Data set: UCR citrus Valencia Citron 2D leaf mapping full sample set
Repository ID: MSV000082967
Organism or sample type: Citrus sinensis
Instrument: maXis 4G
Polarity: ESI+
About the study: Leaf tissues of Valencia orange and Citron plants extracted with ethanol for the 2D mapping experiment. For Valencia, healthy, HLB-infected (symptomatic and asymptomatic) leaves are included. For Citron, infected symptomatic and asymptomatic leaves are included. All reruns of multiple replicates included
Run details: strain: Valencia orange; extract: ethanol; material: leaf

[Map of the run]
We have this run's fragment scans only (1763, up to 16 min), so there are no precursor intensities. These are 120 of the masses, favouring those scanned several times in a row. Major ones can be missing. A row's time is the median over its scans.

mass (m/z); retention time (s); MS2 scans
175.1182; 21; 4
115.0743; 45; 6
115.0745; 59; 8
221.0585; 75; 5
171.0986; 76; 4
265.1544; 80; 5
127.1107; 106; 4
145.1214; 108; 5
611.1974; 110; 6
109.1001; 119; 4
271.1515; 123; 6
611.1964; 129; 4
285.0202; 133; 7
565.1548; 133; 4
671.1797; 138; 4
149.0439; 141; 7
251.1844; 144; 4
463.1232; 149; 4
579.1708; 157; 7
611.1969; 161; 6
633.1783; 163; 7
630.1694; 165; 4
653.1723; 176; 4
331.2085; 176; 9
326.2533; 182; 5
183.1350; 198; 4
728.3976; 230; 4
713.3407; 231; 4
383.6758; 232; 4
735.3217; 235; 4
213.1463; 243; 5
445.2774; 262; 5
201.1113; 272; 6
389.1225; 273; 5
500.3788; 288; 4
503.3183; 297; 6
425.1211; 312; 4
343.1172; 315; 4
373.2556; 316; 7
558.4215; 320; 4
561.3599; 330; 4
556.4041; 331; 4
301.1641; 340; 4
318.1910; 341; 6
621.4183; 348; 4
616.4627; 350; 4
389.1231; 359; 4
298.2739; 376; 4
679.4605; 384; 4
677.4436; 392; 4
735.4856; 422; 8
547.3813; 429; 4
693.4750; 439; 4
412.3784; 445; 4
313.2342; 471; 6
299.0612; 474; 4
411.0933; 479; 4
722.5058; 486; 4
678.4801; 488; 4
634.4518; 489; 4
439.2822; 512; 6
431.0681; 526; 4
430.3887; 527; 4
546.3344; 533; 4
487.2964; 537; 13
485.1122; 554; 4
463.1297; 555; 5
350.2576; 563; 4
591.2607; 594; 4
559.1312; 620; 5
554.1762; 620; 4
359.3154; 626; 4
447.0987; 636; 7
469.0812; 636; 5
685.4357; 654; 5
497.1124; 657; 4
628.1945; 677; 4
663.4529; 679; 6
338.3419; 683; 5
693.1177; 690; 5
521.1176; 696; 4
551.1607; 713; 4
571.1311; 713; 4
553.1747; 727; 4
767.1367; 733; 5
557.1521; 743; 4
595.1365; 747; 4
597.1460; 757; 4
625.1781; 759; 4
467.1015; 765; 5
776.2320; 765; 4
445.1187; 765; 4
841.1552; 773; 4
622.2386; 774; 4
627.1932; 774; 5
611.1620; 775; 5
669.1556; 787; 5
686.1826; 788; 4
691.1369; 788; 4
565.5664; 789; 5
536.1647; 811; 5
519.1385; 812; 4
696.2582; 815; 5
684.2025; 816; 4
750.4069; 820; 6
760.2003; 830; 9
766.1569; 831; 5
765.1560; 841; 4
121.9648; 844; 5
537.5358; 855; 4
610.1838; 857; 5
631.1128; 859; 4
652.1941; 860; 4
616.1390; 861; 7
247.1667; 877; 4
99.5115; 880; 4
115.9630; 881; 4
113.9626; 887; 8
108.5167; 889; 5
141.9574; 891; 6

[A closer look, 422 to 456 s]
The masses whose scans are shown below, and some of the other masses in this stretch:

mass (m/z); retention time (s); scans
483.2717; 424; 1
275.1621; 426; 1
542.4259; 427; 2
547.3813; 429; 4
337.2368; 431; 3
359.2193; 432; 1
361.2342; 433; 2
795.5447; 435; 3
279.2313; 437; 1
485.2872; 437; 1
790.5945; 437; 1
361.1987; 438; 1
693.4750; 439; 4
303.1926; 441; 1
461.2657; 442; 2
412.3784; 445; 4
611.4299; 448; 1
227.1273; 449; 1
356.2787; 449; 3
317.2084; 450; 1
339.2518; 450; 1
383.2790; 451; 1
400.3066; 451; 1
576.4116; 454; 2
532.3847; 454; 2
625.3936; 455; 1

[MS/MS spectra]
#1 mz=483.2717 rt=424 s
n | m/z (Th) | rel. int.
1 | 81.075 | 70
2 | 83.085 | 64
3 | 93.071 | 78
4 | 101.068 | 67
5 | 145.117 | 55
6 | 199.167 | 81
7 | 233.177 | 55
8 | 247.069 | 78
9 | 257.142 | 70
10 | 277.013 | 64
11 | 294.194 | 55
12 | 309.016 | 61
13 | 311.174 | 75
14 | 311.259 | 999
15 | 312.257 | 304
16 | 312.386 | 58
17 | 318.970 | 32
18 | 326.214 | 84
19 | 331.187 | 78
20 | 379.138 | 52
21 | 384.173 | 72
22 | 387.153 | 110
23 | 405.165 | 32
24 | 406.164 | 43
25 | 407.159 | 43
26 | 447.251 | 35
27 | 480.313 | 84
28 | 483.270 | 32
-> Ion C22H44O9P+, likely [M+H]+ of C22H43O9P; structure open. A better scan would help confirm this.

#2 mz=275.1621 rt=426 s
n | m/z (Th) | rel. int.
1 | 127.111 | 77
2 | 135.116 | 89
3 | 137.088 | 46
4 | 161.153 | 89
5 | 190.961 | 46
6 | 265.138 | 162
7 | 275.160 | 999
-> The ion is C15H24NaO3+. This ion alone may not settle the call.

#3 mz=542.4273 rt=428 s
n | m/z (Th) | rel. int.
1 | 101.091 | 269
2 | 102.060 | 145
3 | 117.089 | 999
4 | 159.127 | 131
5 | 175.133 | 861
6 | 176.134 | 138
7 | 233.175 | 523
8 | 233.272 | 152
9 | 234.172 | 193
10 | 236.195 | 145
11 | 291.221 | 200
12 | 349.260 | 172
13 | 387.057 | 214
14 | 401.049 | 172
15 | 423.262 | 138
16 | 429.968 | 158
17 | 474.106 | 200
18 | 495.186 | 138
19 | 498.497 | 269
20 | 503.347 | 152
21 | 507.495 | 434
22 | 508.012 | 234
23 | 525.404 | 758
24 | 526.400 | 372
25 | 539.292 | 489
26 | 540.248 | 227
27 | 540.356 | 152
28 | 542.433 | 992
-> Candidate ion formulas, none certain: C33H56N3O3+ 0.10.

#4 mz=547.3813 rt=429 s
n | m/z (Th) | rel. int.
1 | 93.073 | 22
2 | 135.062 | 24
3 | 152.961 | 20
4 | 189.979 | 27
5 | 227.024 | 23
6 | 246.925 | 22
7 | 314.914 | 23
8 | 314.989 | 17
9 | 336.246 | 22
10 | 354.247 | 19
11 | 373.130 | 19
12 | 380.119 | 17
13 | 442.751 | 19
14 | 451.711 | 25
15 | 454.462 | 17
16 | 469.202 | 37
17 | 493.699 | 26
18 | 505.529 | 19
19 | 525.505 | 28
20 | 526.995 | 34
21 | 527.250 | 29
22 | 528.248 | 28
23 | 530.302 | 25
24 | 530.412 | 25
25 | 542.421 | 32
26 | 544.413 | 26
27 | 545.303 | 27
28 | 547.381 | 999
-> Ion formula probably C27H56NaO9+. This ion alone may not settle the call.

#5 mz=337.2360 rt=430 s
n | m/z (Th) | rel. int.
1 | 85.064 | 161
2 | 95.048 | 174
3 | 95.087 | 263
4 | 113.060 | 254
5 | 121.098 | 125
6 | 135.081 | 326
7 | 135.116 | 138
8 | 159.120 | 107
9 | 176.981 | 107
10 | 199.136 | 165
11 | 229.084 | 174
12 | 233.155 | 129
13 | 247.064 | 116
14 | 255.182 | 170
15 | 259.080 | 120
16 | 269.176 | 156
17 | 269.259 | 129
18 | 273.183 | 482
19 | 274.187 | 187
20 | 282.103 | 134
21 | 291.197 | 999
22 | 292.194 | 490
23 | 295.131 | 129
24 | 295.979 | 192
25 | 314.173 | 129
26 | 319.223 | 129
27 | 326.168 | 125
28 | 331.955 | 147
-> The ion is C20H33O4+.

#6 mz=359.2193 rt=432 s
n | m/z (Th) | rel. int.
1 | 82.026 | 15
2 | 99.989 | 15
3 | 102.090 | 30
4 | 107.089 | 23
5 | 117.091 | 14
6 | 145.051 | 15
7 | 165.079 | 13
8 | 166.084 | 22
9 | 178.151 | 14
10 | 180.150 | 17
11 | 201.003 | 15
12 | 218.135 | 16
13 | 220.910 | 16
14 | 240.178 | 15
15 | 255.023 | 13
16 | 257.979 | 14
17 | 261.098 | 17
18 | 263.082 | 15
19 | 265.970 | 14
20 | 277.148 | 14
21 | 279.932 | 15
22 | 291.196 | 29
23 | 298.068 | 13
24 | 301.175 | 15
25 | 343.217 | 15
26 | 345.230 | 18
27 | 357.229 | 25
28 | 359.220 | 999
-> Ion formula probably C20H32NaO4+. A better scan would help confirm this.

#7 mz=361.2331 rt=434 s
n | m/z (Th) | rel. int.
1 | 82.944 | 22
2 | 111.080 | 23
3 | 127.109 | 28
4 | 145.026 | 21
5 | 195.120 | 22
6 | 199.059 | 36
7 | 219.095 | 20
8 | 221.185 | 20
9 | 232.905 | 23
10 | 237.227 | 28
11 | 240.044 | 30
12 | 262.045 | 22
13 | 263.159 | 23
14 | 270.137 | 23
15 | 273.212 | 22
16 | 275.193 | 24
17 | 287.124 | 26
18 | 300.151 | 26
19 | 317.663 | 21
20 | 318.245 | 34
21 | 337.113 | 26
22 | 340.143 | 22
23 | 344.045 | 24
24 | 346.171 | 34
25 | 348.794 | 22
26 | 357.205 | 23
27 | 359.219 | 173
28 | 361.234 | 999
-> Ion formula probably C20H34NaO4+. A better scan would help confirm this.

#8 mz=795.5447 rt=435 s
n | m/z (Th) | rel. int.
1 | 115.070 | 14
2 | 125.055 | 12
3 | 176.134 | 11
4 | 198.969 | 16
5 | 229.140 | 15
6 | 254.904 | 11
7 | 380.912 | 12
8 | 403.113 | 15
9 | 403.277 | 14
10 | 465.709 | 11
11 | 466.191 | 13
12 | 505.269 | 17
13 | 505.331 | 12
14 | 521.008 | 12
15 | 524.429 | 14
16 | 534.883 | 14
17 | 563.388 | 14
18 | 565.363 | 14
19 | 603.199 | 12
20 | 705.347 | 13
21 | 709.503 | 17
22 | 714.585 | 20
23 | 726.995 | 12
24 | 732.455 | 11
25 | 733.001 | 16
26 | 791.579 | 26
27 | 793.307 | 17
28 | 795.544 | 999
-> Ion formula probably C39H80NaO14+. This ion alone may not settle the call.

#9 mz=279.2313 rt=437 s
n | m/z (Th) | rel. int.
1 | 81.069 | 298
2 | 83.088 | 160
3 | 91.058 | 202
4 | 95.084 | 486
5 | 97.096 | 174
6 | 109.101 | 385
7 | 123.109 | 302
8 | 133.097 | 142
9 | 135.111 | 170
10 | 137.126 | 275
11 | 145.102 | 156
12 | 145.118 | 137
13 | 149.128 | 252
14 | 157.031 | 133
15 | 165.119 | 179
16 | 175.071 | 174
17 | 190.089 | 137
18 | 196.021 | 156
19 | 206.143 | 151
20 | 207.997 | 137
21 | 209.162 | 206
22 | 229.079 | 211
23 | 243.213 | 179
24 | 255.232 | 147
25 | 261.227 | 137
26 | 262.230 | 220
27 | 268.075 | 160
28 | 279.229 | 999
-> Peaks explained: 145.102 C11H13+, 109.101 C8H13+, 95.084 C7H11+, 81.069 C6H9+. Ion formula probably C18H31O2+. Much of the strong signal is not assigned to this ion.

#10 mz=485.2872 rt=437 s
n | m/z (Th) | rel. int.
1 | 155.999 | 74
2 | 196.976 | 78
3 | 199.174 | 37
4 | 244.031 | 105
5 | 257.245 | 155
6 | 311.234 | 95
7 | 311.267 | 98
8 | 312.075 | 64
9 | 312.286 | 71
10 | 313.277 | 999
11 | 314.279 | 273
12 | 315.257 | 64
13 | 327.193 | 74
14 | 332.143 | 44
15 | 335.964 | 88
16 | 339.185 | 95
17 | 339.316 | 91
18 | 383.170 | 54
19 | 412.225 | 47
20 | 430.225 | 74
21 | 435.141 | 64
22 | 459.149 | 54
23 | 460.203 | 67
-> Fragment formulas: 311.234 C15H36O4P+, 257.245 C16H33O2+. The ion is C22H46O9P+.

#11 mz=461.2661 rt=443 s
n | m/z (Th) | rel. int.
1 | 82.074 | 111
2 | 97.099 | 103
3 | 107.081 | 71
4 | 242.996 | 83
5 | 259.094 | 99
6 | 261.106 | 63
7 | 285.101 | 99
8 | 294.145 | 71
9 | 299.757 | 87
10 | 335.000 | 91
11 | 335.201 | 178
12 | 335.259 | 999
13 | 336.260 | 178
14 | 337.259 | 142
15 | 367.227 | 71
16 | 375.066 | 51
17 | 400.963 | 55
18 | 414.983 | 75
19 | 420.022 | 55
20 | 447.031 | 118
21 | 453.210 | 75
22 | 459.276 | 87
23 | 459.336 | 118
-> Fragments: 335.259 C21H35O3+, 259.094 C8H20O7P+. Ion formula probably C23H42O7P+.
Candidates for C23H41O7P [M+H]+, with the chance of each: CCC=CCC=CCC=CCCCCCCCC(=O)OCC(O)COP(=O)(O)OCC, p=43%; CCCCCC=CCC=CCC=CCCCCC(=O)OCC(O)COP(=O)(O)OCC, p=7%; something else, p=50%

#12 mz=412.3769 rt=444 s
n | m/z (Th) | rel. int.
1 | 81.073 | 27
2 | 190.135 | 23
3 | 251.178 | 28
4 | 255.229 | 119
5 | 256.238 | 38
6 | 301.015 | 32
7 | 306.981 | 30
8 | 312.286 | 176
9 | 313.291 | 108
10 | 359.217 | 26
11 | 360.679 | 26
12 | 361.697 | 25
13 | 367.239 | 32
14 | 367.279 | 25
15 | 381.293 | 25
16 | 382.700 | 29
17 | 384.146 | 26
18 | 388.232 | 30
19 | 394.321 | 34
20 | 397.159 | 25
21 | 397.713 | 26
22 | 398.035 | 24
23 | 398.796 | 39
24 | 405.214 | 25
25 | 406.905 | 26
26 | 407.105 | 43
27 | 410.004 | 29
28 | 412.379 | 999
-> The ion is C25H50NO3+. A better scan would help confirm this.

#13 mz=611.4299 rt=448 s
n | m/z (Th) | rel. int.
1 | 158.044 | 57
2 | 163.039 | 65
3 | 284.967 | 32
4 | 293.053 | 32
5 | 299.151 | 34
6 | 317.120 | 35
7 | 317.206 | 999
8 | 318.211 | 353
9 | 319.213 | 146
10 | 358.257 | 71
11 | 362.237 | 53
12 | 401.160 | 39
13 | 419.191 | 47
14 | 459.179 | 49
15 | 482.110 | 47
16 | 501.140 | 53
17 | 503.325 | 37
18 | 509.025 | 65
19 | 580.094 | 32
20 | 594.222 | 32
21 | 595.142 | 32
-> Ion formula probably C36H60NaO6+.

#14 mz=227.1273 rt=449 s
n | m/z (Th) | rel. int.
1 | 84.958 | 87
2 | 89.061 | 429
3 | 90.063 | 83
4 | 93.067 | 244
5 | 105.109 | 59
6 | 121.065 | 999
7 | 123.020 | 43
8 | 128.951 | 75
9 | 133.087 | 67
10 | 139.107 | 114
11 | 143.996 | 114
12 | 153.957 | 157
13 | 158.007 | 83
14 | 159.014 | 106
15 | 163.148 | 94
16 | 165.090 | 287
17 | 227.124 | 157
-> Ion formula probably C12H19O4+. A better scan would help confirm this.
Candidates for C12H18O4 [M+H]+, with the chance of each: 2-[2-(2-phenoxyethoxy)ethoxy]ethanol, OCCOCCOCCOc1ccccc1, p=14%; 1,4,7,10-tetraoxadispiro[4.0.46.65]hexadec-13-ene, C1=CCCC2(OCCO2)C2(CC1)OCCO2, p=6%; something else, p=80%

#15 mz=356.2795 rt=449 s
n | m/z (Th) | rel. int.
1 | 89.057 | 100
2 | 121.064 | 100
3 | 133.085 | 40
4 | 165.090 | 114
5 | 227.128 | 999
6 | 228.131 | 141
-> [M+NH4]+ of C20H34O4, probably CC(C)(C)CC(C)(C)c1ccc(OCCOCCOCCO)cc1.
Candidates for C20H34O4 [M+NH4]+, with the chance of each: CC(C)(C)CC(C)(C)c1ccc(OCCOCCOCCO)cc1, p=75%; something else, p=25%

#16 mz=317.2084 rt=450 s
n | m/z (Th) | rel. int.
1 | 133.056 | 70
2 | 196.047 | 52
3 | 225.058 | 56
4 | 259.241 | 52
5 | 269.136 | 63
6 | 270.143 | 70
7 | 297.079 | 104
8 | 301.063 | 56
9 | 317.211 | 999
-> Ion formula probably C18H30NaO3+. This ion alone may not settle the call.

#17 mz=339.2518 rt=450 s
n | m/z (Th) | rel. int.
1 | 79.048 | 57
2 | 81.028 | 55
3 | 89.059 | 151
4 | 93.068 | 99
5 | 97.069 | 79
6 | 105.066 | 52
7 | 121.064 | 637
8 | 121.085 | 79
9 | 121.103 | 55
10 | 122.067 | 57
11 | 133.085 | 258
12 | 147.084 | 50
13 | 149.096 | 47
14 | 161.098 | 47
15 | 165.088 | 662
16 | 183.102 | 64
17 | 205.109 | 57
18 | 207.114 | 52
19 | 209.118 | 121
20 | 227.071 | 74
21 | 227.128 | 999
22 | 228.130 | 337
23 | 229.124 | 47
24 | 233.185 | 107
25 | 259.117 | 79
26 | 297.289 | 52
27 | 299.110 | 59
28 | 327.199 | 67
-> Appears at about the same time as scan 15, and the two masses fit one molecule, C20H34O4, as [M+NH4]+ there and [M+H]+ here. So this ion is probably C20H35O4+.

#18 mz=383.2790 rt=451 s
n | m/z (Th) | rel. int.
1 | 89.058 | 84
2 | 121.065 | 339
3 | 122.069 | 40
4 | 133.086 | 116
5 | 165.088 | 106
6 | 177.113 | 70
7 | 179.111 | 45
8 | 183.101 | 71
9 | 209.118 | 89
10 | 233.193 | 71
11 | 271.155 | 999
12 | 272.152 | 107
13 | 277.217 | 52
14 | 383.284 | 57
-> Peaks explained: 271.155 C14H23O5+, 209.118 C12H17O3+, 183.101 C10H15O3+, 121.065 C8H9O+. Tentatively Triton X-45(n=4), CC(C)(C)CC(C)(C)c1ccc(OCCOCCOCCOCCO)cc1 (C22H38O5, [M+H]+).
Candidates for C22H38O5 [M+H]+, with the chance of each: Triton X-45(n=4), CC(C)(C)CC(C)(C)c1ccc(OCCOCCOCCOCCO)cc1, p=65%; something else, p=35%

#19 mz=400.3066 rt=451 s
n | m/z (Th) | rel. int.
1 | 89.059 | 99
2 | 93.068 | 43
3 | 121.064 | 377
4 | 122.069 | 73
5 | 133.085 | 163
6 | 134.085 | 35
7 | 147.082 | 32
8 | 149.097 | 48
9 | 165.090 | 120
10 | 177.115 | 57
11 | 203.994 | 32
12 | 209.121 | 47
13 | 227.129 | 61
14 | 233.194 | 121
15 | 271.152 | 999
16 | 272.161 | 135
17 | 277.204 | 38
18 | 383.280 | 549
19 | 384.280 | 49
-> Appears at about the same time as scan 18, and together they fit one molecule, C22H38O5, as [M+H]+ there and [M+NH4]+ here. Tentatively Triton X-45(n=4), CC(C)(C)CC(C)(C)c1ccc(OCCOCCOCCOCCO)cc1 (C22H38O5, [M+NH4]+). Likely class: Benzene and substituted derivatives.
Candidates for C22H38O5 [M+NH4]+, with the chance of each: Triton X-45(n=4), CC(C)(C)CC(C)(C)c1ccc(OCCOCCOCCOCCO)cc1, p=66%; CCCCCC(C)(C)c1ccc(OCCOCCOCCOCCO)cc1, p=3%; something else, p=31%

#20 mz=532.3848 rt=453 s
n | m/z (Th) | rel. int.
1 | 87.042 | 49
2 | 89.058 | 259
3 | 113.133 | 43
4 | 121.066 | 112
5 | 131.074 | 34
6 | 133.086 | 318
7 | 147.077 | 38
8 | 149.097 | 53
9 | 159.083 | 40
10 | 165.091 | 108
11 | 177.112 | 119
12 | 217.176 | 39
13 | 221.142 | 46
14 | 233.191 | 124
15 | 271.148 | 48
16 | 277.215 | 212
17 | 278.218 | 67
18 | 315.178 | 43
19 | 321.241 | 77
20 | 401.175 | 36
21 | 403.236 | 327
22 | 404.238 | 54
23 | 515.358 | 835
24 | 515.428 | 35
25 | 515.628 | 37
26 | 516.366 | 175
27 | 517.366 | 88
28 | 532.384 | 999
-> [M+NH4]+ of C28H50O8, probably CC(C)(C)CC(C)(C)c1ccc(OCCOCCOCCOCCOCCOCCOCCO)cc1.
Candidates for C28H50O8 [M+NH4]+, with the chance of each: CC(C)(C)CC(C)(C)c1ccc(OCCOCCOCCOCCOCCOCCOCCO)cc1, p=74%; CCCCCC(C)(C)c1ccc(OCCOCCOCCOCCOCCOCCOCCO)cc1, p=4%; something else, p=22%

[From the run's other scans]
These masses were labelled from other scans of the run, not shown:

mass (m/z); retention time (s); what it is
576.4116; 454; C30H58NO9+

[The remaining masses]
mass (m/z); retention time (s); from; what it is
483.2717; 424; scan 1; probably C22H43O9P [M+H]+
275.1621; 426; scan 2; probably C15H24NaO3+
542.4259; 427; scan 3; unlabelled
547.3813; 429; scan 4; tentatively C27H56NaO9+
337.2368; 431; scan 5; probably C20H33O4+
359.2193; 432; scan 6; tentatively C20H32NaO4+
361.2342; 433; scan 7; tentatively C20H34NaO4+
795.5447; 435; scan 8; tentatively C39H80NaO14+
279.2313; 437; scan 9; tentatively C18H31O2+ (the spectrum may be mixed)
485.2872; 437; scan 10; probably C22H46O9P+
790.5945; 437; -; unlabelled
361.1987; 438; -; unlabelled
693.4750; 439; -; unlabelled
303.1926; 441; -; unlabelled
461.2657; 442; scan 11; tentatively C23H42O7P+
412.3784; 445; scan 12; probably C25H50NO3+
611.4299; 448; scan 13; tentatively C36H60NaO6+
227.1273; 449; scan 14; tentatively C12H19O4+
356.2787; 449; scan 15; likely CC(C)(C)CC(C)(C)c1ccc(OCCOCCOCCO)cc1, C20H34O4 [M+NH4]+, usually a lab contaminant
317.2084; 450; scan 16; tentatively C18H30NaO3+
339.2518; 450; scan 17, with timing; probably [M+H]+ of the molecule that gives 356.2787 (likely CC(C)(C)CC(C)(C)c1ccc(OCCOCCOCCO)cc1), usually a lab contaminant
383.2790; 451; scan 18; tentatively Triton X-45(n=4), C22H38O5 [M+H]+, usually a lab contaminant
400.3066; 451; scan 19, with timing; probably [M+NH4]+ of the molecule that gives 383.2790 (tentatively Triton X-45(n=4)), usually a lab contaminant
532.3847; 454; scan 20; likely CC(C)(C)CC(C)(C)c1ccc(OCCOCCOCCOCCOCCOCCOCCO)cc1, C28H50O8 [M+NH4]+, usually a lab contaminant
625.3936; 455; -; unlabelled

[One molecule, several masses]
- At 449 s, 2 masses probably come from one molecule, likely CC(C)(C)CC(C)(C)c1ccc(OCCOCCOCCO)cc1 (C20H34O4), usually a lab contaminant: 356.2787 [M+NH4]+ and 339.2518 [M+H]+.
- At 451 s, 2 masses probably come from one molecule, tentatively Triton X-45(n=4) (C22H38O5), usually a lab contaminant: 383.2790 [M+H]+ and 400.3066 [M+NH4]+.